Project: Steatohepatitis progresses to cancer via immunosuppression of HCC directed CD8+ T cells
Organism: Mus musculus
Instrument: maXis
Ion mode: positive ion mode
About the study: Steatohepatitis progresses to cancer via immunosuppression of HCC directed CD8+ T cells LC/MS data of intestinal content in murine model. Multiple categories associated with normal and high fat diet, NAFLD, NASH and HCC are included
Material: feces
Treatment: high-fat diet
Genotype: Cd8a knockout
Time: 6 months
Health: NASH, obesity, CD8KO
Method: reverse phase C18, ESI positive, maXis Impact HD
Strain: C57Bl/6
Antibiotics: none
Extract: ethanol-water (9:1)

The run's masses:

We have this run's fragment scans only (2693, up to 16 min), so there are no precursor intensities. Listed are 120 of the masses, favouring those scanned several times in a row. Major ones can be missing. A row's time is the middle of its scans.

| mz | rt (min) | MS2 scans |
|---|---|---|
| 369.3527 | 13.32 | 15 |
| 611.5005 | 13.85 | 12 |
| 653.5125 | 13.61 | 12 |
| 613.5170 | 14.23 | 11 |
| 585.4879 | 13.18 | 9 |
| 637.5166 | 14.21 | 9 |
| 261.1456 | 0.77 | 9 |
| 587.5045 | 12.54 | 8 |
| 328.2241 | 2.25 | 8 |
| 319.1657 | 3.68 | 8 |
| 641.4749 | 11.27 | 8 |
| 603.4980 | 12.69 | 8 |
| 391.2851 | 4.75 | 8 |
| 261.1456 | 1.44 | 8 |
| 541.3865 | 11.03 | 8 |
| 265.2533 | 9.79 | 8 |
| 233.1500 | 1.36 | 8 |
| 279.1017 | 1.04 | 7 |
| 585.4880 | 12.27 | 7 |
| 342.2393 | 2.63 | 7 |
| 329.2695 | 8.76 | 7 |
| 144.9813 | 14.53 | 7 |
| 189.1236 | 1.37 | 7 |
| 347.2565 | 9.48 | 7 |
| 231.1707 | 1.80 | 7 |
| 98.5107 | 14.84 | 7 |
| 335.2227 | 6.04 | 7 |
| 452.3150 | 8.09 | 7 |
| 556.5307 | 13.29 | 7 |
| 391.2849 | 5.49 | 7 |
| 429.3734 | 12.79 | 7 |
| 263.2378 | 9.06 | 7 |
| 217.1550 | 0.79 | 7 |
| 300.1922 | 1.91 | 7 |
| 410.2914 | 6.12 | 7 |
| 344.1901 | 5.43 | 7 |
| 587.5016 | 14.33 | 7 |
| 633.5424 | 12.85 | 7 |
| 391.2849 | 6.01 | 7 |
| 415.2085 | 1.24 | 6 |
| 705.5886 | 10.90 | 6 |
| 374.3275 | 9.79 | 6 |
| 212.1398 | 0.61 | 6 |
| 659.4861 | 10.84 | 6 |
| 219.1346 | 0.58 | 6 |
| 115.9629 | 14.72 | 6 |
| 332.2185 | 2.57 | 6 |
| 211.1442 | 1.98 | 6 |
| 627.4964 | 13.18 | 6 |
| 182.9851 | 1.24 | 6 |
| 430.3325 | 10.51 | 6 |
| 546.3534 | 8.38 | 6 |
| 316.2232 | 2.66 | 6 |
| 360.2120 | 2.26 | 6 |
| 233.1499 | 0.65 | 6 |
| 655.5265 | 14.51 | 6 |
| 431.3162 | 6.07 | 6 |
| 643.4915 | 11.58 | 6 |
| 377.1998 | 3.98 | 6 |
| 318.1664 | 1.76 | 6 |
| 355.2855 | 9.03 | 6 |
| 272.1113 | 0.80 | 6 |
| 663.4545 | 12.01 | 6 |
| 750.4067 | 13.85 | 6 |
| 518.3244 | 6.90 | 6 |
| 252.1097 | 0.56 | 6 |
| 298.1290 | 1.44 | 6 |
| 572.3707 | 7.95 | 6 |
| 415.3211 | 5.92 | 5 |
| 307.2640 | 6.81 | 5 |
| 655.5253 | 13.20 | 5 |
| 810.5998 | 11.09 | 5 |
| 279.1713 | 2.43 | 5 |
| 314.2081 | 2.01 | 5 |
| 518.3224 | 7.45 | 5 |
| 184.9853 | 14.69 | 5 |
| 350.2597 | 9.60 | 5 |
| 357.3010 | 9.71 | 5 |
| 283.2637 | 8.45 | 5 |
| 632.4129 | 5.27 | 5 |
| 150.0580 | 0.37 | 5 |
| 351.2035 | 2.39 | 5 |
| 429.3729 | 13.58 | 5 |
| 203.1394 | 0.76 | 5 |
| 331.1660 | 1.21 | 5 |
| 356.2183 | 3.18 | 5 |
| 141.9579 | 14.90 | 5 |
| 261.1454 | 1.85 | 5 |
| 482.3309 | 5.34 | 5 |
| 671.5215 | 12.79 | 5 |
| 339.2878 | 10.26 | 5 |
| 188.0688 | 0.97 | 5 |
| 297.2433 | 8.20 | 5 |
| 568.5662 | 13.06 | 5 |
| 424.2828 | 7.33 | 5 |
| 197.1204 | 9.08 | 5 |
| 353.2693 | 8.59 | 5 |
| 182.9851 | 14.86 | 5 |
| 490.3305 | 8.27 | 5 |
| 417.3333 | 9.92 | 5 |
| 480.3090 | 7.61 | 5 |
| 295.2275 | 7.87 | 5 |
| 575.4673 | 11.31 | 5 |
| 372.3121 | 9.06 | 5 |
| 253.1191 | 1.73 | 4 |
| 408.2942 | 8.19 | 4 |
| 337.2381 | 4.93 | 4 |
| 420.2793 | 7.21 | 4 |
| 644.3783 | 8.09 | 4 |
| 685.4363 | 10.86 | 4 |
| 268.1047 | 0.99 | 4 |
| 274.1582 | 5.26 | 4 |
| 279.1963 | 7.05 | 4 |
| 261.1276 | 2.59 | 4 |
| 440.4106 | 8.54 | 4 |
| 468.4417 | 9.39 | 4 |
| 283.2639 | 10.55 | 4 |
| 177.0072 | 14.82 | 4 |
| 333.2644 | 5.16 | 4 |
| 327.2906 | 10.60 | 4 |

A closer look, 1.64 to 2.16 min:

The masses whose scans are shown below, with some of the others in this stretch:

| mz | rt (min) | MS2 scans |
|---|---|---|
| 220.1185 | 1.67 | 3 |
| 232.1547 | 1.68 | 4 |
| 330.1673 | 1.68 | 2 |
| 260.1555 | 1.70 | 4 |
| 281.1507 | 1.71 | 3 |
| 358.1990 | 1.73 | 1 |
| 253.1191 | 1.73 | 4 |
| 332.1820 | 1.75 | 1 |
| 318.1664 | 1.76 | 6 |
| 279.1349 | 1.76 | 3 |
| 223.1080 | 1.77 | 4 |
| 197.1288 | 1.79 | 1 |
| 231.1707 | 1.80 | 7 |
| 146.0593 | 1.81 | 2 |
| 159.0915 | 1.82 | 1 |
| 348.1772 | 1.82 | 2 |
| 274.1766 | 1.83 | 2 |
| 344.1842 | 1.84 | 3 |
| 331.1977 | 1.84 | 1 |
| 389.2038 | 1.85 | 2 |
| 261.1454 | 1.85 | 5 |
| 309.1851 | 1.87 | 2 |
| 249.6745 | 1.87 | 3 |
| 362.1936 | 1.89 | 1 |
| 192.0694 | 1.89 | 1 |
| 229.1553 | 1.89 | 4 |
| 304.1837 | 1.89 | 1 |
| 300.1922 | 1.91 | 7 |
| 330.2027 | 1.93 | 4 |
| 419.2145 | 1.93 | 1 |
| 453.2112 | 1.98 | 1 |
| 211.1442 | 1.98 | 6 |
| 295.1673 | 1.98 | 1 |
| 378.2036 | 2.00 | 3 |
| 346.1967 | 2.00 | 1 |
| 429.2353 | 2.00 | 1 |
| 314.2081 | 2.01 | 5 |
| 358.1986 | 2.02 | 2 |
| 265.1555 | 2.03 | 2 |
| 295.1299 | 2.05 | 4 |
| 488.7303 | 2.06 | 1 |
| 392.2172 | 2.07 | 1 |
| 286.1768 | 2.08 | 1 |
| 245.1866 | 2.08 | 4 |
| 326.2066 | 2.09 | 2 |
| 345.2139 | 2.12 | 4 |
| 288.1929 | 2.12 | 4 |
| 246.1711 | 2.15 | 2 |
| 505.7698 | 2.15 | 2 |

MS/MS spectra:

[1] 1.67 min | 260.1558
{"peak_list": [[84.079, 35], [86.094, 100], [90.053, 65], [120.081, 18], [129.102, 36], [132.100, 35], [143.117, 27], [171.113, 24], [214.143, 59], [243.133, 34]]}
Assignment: Formula: undetermined. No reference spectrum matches.

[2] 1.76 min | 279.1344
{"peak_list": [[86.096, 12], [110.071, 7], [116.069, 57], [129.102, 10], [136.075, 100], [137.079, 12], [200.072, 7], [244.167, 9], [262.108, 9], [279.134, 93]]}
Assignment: [M+H]+ of C14H18N2O4. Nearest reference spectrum tyrosyl-proline, NC(Cc1ccc(O)cc1)C(=O)N1CCCC1C(=O)O; the fit is partial, so an isomer is as likely.
Fragment ions: 86.096 C5H12N+ (loss of C9H7NO4) | 116.069 C5H10NO2+ (loss of C9H9NO2) | 136.075 C8H10NO+ (loss of C6H9NO3) | 262.108 C14H16NO4+ (loss of NH3) | 279.134 precursor

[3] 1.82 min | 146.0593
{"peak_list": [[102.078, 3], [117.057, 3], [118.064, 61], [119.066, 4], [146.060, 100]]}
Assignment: Ion formula probably C9H8NO+. A better scan would help confirm this. Estimated probability 0.82.
Fragment ions: 118.064 C8H8N+ (loss of CO) | 146.060 precursor

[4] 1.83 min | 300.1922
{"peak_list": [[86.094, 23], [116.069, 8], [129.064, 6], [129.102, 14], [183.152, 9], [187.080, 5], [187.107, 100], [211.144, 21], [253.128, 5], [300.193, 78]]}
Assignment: Tentatively Ala-Pro-Ile, CCC(C)C(NC(=O)C1CCCN1C(=O)C(C)N)C(=O)O or a related isomer (C14H25N3O4, [M+H]+). A better scan would help confirm this. Estimated probability 0.52.
Fragment ions: 129.102 C6H13N2O+ (loss of C8H13NO3) | 187.107 C8H15N2O3+ (loss of C6H11NO) | 211.144 C11H19N2O2+ (loss of C3H7NO2) | 300.193 precursor
Ranked candidates for C14H25N3O4 [M+H]+: Ala-Pro-Ile, CCC(C)C(NC(=O)C1CCCN1C(=O)C(C)N)C(=O)O, p=0.35 | Ala-Pro-Leu, CC(C)CC(NC(=O)C1CCCN1C(=O)C(C)N)C(=O)O, p=0.16 | something else, p=0.49

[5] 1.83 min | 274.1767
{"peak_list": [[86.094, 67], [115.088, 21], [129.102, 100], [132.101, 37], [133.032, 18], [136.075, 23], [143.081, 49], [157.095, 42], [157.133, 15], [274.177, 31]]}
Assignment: C12H24N3O4+; most likely C12H23N3O4 as [M+H]+. No structure assigned. A better scan would help confirm this. Estimated probability 0.89.
Fragment ions: 129.102 C6H13N2O+ (loss of C6H11NO3) | 132.101 C6H14NO2+ (loss of C6H10N2O2) | 136.075 C8H10NO+ | 143.081 C6H11N2O2+ (loss of C6H13NO2) | 157.133 C8H17N2O+ (loss of C4H7NO3) | 274.177 precursor
Ranked candidates for C12H23N3O4 [M+H]+: Ala-Ala-Leu, CC(C)CC(NC(=O)C(C)NC(=O)C(C)N)C(=O)O, p=0.31 | Ala-Ala-Ile, CCC(C)C(NC(=O)C(C)NC(=O)C(C)N)C(=O)O, p=0.06 | something else, p=0.63

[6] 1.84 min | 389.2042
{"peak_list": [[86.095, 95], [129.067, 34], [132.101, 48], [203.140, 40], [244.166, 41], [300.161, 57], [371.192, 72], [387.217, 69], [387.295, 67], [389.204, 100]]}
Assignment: C16H29N4O7+; most likely C16H28N4O7 as [M+H]+. No structure assigned. Estimated probability 0.72.
Fragment ions: 86.095 C5H12N+ | 132.101 C6H14NO2+ | 203.140 C12H17N3+• | 371.192 C16H27N4O6+ (loss of H2O) | 389.204 precursor

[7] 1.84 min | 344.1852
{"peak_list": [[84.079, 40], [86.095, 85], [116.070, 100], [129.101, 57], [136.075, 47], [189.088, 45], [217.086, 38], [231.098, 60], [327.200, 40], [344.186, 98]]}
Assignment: By mass alone: 116.070 C5H10NO2+. Formula: undetermined. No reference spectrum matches.

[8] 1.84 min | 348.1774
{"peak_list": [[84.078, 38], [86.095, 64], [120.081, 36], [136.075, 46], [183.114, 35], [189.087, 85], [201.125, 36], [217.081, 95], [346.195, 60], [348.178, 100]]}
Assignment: C14H26N3O7+; most likely C14H25N3O7 as [M+H]+. No structure assigned. A better scan would help confirm this. Estimated probability 0.90.
Fragment ions: 120.081 C8H10N+ | 136.075 C8H10NO+ | 189.087 C7H13N2O4+ (loss of C7H13NO3) | 201.125 C12H15N3+• | 217.081 C8H13N2O5+ (loss of C6H13NO2) | 348.178 precursor

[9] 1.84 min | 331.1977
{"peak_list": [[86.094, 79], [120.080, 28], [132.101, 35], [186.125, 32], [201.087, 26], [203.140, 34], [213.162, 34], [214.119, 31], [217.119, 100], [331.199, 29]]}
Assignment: C14H27N4O5+; most likely C14H26N4O5 as [M+H]+. No structure assigned. Estimated probability 0.96.
Fragment ions: 120.080 C8H10N+ | 132.101 C6H14NO2+ (loss of C8H13N3O3) | 201.087 C8H13N2O4+ (loss of C6H14N2O) | 203.140 C12H17N3+• | 217.119 C12H15N3O+• | 331.199 precursor

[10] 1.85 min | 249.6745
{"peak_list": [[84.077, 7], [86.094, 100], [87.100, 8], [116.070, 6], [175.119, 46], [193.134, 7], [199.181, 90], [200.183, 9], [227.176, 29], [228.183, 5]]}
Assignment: Formula: undetermined. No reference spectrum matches.

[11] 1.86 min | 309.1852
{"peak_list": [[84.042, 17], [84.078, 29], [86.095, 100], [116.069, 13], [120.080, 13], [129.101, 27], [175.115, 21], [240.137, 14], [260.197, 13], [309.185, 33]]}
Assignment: By mass alone: 120.080 C8H10N+. Formula: undetermined. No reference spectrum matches.

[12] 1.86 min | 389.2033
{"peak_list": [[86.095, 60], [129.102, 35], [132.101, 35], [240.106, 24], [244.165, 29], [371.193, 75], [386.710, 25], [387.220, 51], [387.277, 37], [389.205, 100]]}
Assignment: By mass alone: 129.102 C6H13N2O+. Formula: undetermined. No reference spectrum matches.

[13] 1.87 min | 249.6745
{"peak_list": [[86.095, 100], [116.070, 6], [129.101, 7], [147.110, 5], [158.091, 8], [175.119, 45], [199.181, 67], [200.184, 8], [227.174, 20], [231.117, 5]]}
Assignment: Formula: undetermined. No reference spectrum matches.

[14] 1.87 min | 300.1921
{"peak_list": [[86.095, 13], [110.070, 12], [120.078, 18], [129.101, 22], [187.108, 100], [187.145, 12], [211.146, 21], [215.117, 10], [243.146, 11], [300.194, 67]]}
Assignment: Ranked ion formulas (unconfirmed): C14H26N3O4+ 0.09. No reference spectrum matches.

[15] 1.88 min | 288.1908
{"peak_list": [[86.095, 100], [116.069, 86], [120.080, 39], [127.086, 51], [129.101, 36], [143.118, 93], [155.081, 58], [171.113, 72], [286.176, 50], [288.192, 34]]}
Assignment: C13H26N3O4+; most likely C13H25N3O4 as [M+H]+. No structure assigned. Estimated probability 0.94.
Fragment ions: 116.069 C5H10NO2+ (loss of C8H16N2O2) | 120.080 C8H10N+ | 127.086 C6H11N2O+ (loss of C7H15NO3) | 129.101 C6H13N2O+ (loss of C7H13NO3) | 143.118 C7H15N2O+ (loss of C6H11NO3) | 155.081 C7H11N2O2+ (loss of C6H15NO2) | 171.113 C8H15N2O2+ (loss of C5H11NO2) | 288.192 precursor
Ranked candidates for C13H25N3O4 [M+H]+: Gly-Leu-Val, CC(C)CC(NC(=O)CN)C(=O)NC(C(=O)O)C(C)C, p=0.06 | Gly-Ile-Val, CCC(C)C(NC(=O)CN)C(=O)NC(C(=O)O)C(C)C, p=0.04 | something else, p=0.90

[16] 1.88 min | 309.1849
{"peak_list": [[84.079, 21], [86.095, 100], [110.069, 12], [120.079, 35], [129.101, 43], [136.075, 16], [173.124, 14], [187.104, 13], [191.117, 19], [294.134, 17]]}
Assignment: Formula: undetermined. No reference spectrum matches.

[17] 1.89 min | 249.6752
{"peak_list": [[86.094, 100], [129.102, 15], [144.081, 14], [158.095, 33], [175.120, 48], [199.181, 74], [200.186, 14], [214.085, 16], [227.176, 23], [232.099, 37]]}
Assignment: Formula: undetermined. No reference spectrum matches.

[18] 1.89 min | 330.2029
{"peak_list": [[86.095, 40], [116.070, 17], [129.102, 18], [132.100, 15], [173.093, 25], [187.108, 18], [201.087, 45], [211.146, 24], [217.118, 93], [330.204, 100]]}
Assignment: By mass alone: 116.070 C5H10NO2+. Formula: undetermined. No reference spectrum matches.

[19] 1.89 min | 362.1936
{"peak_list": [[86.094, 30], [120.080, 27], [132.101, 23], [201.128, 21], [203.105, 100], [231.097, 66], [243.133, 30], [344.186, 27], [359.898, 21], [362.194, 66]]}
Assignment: C15H28N3O7+; most likely C15H27N3O7 as [M+H]+. No structure assigned. A better scan would help confirm this. Estimated probability 0.93.
Fragment ions: 120.080 C8H10N+ | 132.101 C6H14NO2+ | 203.105 C13H15O2+ | 231.097 C9H15N2O5+ (loss of C6H13NO2) | 243.133 C11H19N2O4+ (loss of C4H9NO3) | 362.194 precursor
Ranked candidates for C15H27N3O7 [M+H]+: Glu-Thr-Ile, CCC(C)C(NC(=O)C(NC(=O)C(N)CCC(=O)O)C(C)O)C(=O)O, p=0.08 | Glu-Thr-Leu, CC(C)CC(NC(=O)C(NC(=O)C(N)CCC(=O)O)C(C)O)C(=O)O, p=0.03 | something else, p=0.89

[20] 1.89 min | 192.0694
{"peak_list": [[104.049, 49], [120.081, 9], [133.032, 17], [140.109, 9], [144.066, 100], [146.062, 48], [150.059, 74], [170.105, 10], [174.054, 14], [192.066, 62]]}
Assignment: Neutral losses: C2H2O to 150.059, CH2O2 to 146.062, CH4S to 144.066. Ranked ion formulas (unconfirmed): C7H14NO3S+ 0.92. If right, neutral C7H13NO3S, [M+H]+. If C7H14NO3S+: fragment formulas: 150.059 C5H12NO2S+, 146.062 C6H12NOS+, 144.066 C6H10NO3+, 133.032 C5H9O2S+, 104.049 C7H6N+. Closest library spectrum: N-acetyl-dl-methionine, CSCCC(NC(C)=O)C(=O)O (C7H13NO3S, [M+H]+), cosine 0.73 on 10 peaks; too weak to name it.

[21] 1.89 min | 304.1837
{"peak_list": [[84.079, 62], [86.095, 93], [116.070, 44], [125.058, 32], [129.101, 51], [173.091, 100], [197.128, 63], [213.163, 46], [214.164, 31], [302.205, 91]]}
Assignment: By mass alone: 173.091 C7H13N2O3+. Formula: undetermined. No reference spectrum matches.

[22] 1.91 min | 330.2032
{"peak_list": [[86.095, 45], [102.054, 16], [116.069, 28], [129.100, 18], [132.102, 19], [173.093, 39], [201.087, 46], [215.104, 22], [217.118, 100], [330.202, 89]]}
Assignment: C15H28N3O5+; most likely C15H27N3O5 as [M+H]+. No structure assigned. Estimated probability 0.88.
Fragment ions: 102.054 C4H8NO2+ | 116.069 C5H10NO2+ | 132.102 C6H14NO2+ (loss of C9H14N2O3) | 173.093 C10H11N3+• | 201.087 C8H13N2O4+ (loss of C7H15NO) | 215.104 C12H13N3O+• | 217.118 C9H17N2O4+ (loss of C6H11NO) | 330.202 precursor

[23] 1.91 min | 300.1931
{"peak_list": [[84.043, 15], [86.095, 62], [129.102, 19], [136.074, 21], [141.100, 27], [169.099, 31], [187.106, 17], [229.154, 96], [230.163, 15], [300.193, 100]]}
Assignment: C14H26N3O4+; most likely C14H25N3O4 as [M+H]+. No structure assigned. A better scan would help confirm this. Estimated probability 0.72.
Fragment ions: 129.102 C6H13N2O+ (loss of C8H13NO3) | 136.074 C8H10NO+ (loss of C6H16N2O3) | 187.106 C8H15N2O3+ (loss of C6H11NO) | 229.154 C11H21N2O3+ (loss of C3H5NO) | 300.193 precursor
Ranked candidates for C14H25N3O4 [M+H]+: Ala-Pro-Ile, CCC(C)C(NC(=O)C1CCCN1C(=O)C(C)N)C(=O)O, p=0.25 | Ala-Pro-Leu, CC(C)CC(NC(=O)C1CCCN1C(=O)C(C)N)C(=O)O, p=0.11 | Pro-Ala-Ile, CCC(C)C(NC(=O)C(C)NC(=O)C1CCCN1)C(=O)O, p=0.05 | something else, p=0.59

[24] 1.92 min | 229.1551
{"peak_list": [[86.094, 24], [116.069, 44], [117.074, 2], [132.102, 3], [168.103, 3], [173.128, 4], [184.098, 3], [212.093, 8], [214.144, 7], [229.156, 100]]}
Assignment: By mass alone: 132.102 C6H14NO2+, 116.069 C5H10NO2+. Formula: undetermined. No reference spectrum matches.

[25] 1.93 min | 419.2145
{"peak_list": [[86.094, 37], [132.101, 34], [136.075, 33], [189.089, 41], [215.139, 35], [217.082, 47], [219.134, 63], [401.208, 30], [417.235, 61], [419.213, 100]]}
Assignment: C17H31N4O8+; most likely C17H30N4O8 as [M+H]+. No structure assigned. A better scan would help confirm this. Estimated probability 0.74.
Fragment ions: 132.101 C6H14NO2+ | 136.075 C8H10NO+ | 189.089 C10H11N3O+• | 215.139 C10H19N2O3+ | 217.082 C8H13N2O5+ | 219.134 C9H19N2O4+ | 419.213 precursor

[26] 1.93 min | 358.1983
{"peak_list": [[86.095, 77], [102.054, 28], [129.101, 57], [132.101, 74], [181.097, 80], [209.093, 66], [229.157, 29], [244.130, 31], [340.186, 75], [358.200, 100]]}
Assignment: Neutral losses: H2O to 340.186. By mass alone: 102.054 C4H8NO2+. Formula: undetermined. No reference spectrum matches.

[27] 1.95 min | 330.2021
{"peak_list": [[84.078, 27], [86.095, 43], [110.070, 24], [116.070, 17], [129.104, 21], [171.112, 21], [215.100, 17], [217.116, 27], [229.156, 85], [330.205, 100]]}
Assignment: By mass alone: 116.070 C5H10NO2+, 86.095 C5H12N+. Possible markers: 86.095 (leucine or isoleucine immonium). Formula: undetermined. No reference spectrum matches.

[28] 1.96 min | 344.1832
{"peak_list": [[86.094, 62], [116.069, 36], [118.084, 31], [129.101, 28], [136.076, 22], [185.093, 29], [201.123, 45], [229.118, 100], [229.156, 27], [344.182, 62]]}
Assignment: Comes out with scan 19, and the two masses fit one molecule, C15H27N3O7, as [M+H]+ there and [M+H-H2O]+ here. The ion is then C15H26N3O6+.
Fragment ions: 116.069 C5H10NO2+ | 129.101 C6H13N2O+ | 136.076 C8H10NO+ | 185.093 C11H11N3+• | 201.123 C9H17N2O3+ (loss of C6H9NO3) | 229.118 C10H17N2O4+ (loss of C5H9NO2) | 229.156 C14H19N3+• | 344.182 precursor
Ranked candidates for C15H25N3O6 [M+H]+: Val-Glu-Pro, CC(C)C(N)C(=O)NC(CCC(=O)O)C(=O)N1CCCC1C(=O)O, p=0.45 | Glu-Val-Pro, CC(C)C(NC(=O)C(N)CCC(=O)O)C(=O)N1CCCC1C(=O)O, p=0.05 | something else, p=0.50

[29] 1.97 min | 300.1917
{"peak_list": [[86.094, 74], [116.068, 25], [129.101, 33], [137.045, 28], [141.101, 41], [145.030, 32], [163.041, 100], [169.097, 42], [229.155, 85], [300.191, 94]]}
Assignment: C14H26N3O4+; most likely C14H25N3O4 as [M+H]+. No structure assigned.

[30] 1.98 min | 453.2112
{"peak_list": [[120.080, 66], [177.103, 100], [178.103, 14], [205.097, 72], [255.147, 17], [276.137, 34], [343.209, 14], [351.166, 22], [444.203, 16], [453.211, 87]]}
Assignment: By mass alone: 120.080 C8H10N+. Possible markers: 120.080 (phenylalanine immonium). Formula: undetermined. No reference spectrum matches.

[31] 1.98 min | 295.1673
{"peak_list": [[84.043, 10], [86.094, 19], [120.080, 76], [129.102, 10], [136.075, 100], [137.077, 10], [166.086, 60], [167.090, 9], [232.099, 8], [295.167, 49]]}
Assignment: [M+H]+ of C15H22N2O4. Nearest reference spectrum H-Tyr-Leu-OH, CC(C)CC(NC(=O)C(N)Cc1ccc(O)cc1)C(=O)O; the fit is partial, so an isomer is as likely.
Fragment ions: 84.043 C4H6NO+ | 120.080 C8H10N+ (loss of C7H13NO4) | 129.102 C6H13N2O+ (loss of C9H10O3) | 136.075 C8H10NO+ (loss of C7H13NO3) | 166.086 C9H12NO2+ (loss of C6H11NO2) | 295.167 precursor

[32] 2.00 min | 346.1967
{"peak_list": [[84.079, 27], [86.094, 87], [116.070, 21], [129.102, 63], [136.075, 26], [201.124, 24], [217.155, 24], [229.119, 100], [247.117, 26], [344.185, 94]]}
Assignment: By mass alone: 116.070 C5H10NO2+. Formula: undetermined. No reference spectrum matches.

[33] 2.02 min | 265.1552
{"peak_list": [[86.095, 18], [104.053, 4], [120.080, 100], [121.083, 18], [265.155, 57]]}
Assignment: C14H21N2O3+; most likely C14H20N2O3 as [M+H]+. No structure assigned. A better scan would help confirm this. Estimated probability 0.83.
Fragment ions: 120.080 C8H10N+ (loss of C6H11NO3) | 265.155 precursor
Ranked candidates for C14H20N2O3 [M+H]+: Phenylalanylvaline, CC(C)C(NC(=O)C(N)Cc1ccccc1)C(=O)O, p=0.12 | something else, p=0.88

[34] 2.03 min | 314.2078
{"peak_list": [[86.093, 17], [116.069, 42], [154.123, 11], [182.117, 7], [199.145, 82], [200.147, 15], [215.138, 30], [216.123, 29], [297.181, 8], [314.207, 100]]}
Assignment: C15H28N3O4+; most likely C15H27N3O4 as [M+H]+. No structure assigned.

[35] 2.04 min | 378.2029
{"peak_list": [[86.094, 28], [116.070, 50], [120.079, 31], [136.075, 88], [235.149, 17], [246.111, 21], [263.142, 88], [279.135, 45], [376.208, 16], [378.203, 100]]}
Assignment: Tentatively Tyr-Val-Pro, CC(C)C(NC(=O)C(N)Cc1ccc(O)cc1)C(=O)N1CCCC1C(=O)O or a related isomer (C19H27N3O5, [M+H]+). Estimated probability 0.51.
Fragment ions: 116.070 C5H10NO2+ | 136.075 C8H10NO+ | 246.111 C14H16NO3+ (loss of C5H12N2O2) | 263.142 C17H17N3+• | 279.135 C17H17N3O+• | 378.203 precursor
Ranked candidates for C19H27N3O5 [M+H]+: Tyr-Val-Pro, CC(C)C(NC(=O)C(N)Cc1ccc(O)cc1)C(=O)N1CCCC1C(=O)O, p=0.11 | Val-Tyr-Pro, CC(C)C(N)C(=O)NC(Cc1ccc(O)cc1)C(=O)N1CCCC1C(=O)O, p=0.08 | something else, p=0.81

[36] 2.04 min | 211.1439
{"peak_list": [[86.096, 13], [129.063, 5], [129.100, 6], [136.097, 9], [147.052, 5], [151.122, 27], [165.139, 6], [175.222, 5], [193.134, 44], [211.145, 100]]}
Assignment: Neutral losses: C2H4O2 to 151.122. Ranked ion formulas (unconfirmed): C11H19N2O2+ 0.88. If right, neutral C11H18N2O2, [M+H]+. If C11H19N2O2+: fragments: 193.134 C11H17N2O+, 151.122 C9H15N2+, 86.096 C5H12N+. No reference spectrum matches.

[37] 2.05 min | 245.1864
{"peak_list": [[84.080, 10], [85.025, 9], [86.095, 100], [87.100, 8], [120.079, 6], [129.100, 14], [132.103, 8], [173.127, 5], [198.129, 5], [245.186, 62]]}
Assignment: The ion is C12H25N2O3+. A better scan would help confirm this. Much of the strong signal is not assigned to this ion.

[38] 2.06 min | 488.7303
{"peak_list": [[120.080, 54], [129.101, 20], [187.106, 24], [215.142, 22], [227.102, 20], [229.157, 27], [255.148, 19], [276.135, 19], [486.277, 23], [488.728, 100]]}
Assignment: By mass alone: 120.080 C8H10N+. Possible markers: 120.080 (phenylalanine immonium). Formula: undetermined. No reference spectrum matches.

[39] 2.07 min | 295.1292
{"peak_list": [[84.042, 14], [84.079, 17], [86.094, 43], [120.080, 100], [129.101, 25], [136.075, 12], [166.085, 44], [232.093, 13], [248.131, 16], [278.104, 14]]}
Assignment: Tentatively Glutamylphenylalanine, NC(CCC(=O)NC(Cc1ccccc1)C(=O)O)C(=O)O (C14H18N2O5, [M+H]+). Estimated probability 0.56. Class: Carboxylic acids and derivatives.
Fragment ions: 120.080 C8H10N+ (loss of C6H9NO5) | 129.101 C6H13N2O+ (loss of C8H6O4) | 136.075 C8H10NO+ (loss of C6H9NO4) | 166.085 C9H12NO2+ (loss of C5H7NO3)
Ranked candidates for C14H18N2O5 [M+H]+: Glutamylphenylalanine, NC(CCC(=O)NC(Cc1ccccc1)C(=O)O)C(=O)O, p=0.56 | something else, p=0.44

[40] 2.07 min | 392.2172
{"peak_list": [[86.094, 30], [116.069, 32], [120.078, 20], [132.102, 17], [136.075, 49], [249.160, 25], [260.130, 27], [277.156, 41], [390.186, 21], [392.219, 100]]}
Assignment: Ion formula probably C20H30N3O5+. A better scan would help confirm this. Estimated probability 0.76.
Fragment ions: 116.069 C5H10NO2+ | 132.102 C6H14NO2+ | 136.075 C8H10NO+ | 249.160 C14H21N2O2+ (loss of C6H9NO3) | 260.130 C18H16N2+• | 277.156 C18H19N3+• | 392.219 precursor
Ranked candidates for C20H29N3O5 [M+H]+: Leu-Tyr-Pro, CC(C)CC(N)C(=O)NC(Cc1ccc(O)cc1)C(=O)N1CCCC1C(=O)O, p=0.11 | Ile-Tyr-Pro, CCC(C)C(N)C(=O)NC(Cc1ccc(O)cc1)C(=O)N1CCCC1C(=O)O, p=0.07 | Tyr-Ile-Pro, CCC(C)C(NC(=O)C(N)Cc1ccc(O)cc1)C(=O)N1CCCC1C(=O)O, p=0.05 | Tyr-Leu-Pro, CC(C)CC(NC(=O)C(N)Cc1ccc(O)cc1)C(=O)N1CCCC1C(=O)O, p=0.05 | something else, p=0.72

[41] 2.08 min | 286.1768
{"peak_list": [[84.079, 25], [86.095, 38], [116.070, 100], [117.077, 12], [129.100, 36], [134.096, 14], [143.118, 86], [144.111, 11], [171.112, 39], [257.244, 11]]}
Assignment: C13H24N3O4+; most likely C13H23N3O4 as [M+H]+. No structure assigned. A better scan would help confirm this. Estimated probability 0.92.
Fragment ions: 86.095 C5H12N+ | 116.070 C5H10NO2+ (loss of C8H14N2O2) | 134.096 C9H12N+ (loss of C4H12N2O4) | 143.118 C7H15N2O+ (loss of C6H9NO3) | 171.112 C8H15N2O2+ (loss of C5H9NO2)

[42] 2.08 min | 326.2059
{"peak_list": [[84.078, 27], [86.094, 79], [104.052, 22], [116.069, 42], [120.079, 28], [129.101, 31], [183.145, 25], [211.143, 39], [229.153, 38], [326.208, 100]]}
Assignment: Ion formula probably C16H28N3O4+. A better scan would help confirm this.

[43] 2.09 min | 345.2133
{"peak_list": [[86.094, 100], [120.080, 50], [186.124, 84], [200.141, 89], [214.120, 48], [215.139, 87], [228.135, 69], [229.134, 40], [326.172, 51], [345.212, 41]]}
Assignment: C15H29N4O5+; most likely C15H28N4O5 as [M+H]+. No structure assigned. Estimated probability 0.73.
Fragment ions: 120.080 C8H10N+ | 186.124 C8H16N3O2+ (loss of C7H13NO3) | 215.139 C10H19N2O3+ (loss of C5H10N2O2) | 229.134 C14H17N2O+ | 345.212 precursor

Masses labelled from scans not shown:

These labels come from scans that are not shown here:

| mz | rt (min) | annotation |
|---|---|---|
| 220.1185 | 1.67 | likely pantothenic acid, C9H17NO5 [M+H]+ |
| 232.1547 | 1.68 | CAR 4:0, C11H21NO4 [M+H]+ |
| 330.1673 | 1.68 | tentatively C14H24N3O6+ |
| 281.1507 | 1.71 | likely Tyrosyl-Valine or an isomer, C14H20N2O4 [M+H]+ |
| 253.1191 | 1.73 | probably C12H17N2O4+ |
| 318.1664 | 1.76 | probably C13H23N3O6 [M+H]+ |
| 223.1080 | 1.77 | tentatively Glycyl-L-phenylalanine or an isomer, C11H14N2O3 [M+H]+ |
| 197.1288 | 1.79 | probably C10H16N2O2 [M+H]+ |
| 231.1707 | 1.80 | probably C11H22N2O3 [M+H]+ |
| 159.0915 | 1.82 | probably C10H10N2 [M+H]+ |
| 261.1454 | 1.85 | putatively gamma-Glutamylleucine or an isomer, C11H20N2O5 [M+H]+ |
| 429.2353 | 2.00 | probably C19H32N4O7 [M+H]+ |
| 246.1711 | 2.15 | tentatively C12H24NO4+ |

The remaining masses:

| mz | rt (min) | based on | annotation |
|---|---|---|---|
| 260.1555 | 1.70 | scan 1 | unassigned |
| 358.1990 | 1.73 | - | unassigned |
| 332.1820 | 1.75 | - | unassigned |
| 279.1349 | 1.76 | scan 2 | tentatively tyrosyl-proline or an isomer, C14H18N2O4 [M+H]+ |
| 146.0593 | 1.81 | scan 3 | tentatively C9H8NO+ |
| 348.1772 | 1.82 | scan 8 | probably C14H25N3O7 [M+H]+ |
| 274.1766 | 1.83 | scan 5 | probably C12H23N3O4 [M+H]+ |
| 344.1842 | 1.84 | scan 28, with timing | probably [M+H-H2O]+ of the molecule that gives 362.1936 (C15H27N3O7) |
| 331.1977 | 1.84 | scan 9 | probably C14H26N4O5 [M+H]+ |
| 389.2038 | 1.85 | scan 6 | probably C16H28N4O7 [M+H]+ |
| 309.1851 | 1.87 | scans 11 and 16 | unassigned |
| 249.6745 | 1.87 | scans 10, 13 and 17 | unassigned |
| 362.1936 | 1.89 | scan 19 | probably C15H27N3O7 [M+H]+ |
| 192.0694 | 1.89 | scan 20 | unassigned |
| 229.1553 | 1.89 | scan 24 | unassigned |
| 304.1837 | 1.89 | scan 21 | unassigned |
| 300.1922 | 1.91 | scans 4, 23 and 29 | tentatively Ala-Pro-Ile or an isomer, C14H25N3O4 [M+H]+ |
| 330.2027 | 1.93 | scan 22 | probably C15H27N3O5 [M+H]+ |
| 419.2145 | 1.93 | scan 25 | probably C17H30N4O8 [M+H]+ |
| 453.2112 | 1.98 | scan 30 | unassigned |
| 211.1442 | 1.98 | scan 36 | unassigned |
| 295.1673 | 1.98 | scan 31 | tentatively H-Tyr-Leu-OH or an isomer, C15H22N2O4 [M+H]+ |
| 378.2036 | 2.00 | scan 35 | tentatively Tyr-Val-Pro or an isomer, C19H27N3O5 [M+H]+ |
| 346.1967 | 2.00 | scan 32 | unassigned |
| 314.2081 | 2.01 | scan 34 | probably C15H27N3O4 [M+H]+ |
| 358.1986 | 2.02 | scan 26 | unassigned |
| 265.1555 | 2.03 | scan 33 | probably C14H20N2O3 [M+H]+ |
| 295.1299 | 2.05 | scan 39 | tentatively Glutamylphenylalanine, C14H18N2O5 [M+H]+ |
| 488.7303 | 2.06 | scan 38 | unassigned |
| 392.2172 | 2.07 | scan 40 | tentatively C20H30N3O5+ |
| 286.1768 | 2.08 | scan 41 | probably C13H23N3O4 [M+H]+ |
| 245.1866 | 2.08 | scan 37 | probably C12H25N2O3+ (the spectrum may be mixed) |
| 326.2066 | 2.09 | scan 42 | tentatively C16H28N3O4+ |
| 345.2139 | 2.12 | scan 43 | probably C15H28N4O5 [M+H]+ |
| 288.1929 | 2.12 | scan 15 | probably C13H25N3O4 [M+H]+ |
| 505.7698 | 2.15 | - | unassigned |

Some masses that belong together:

- At 1.89 min, 2 masses probably come from one molecule, C15H27N3O7: 362.1936 [M+H]+ and 344.1842 [M+H-H2O]+.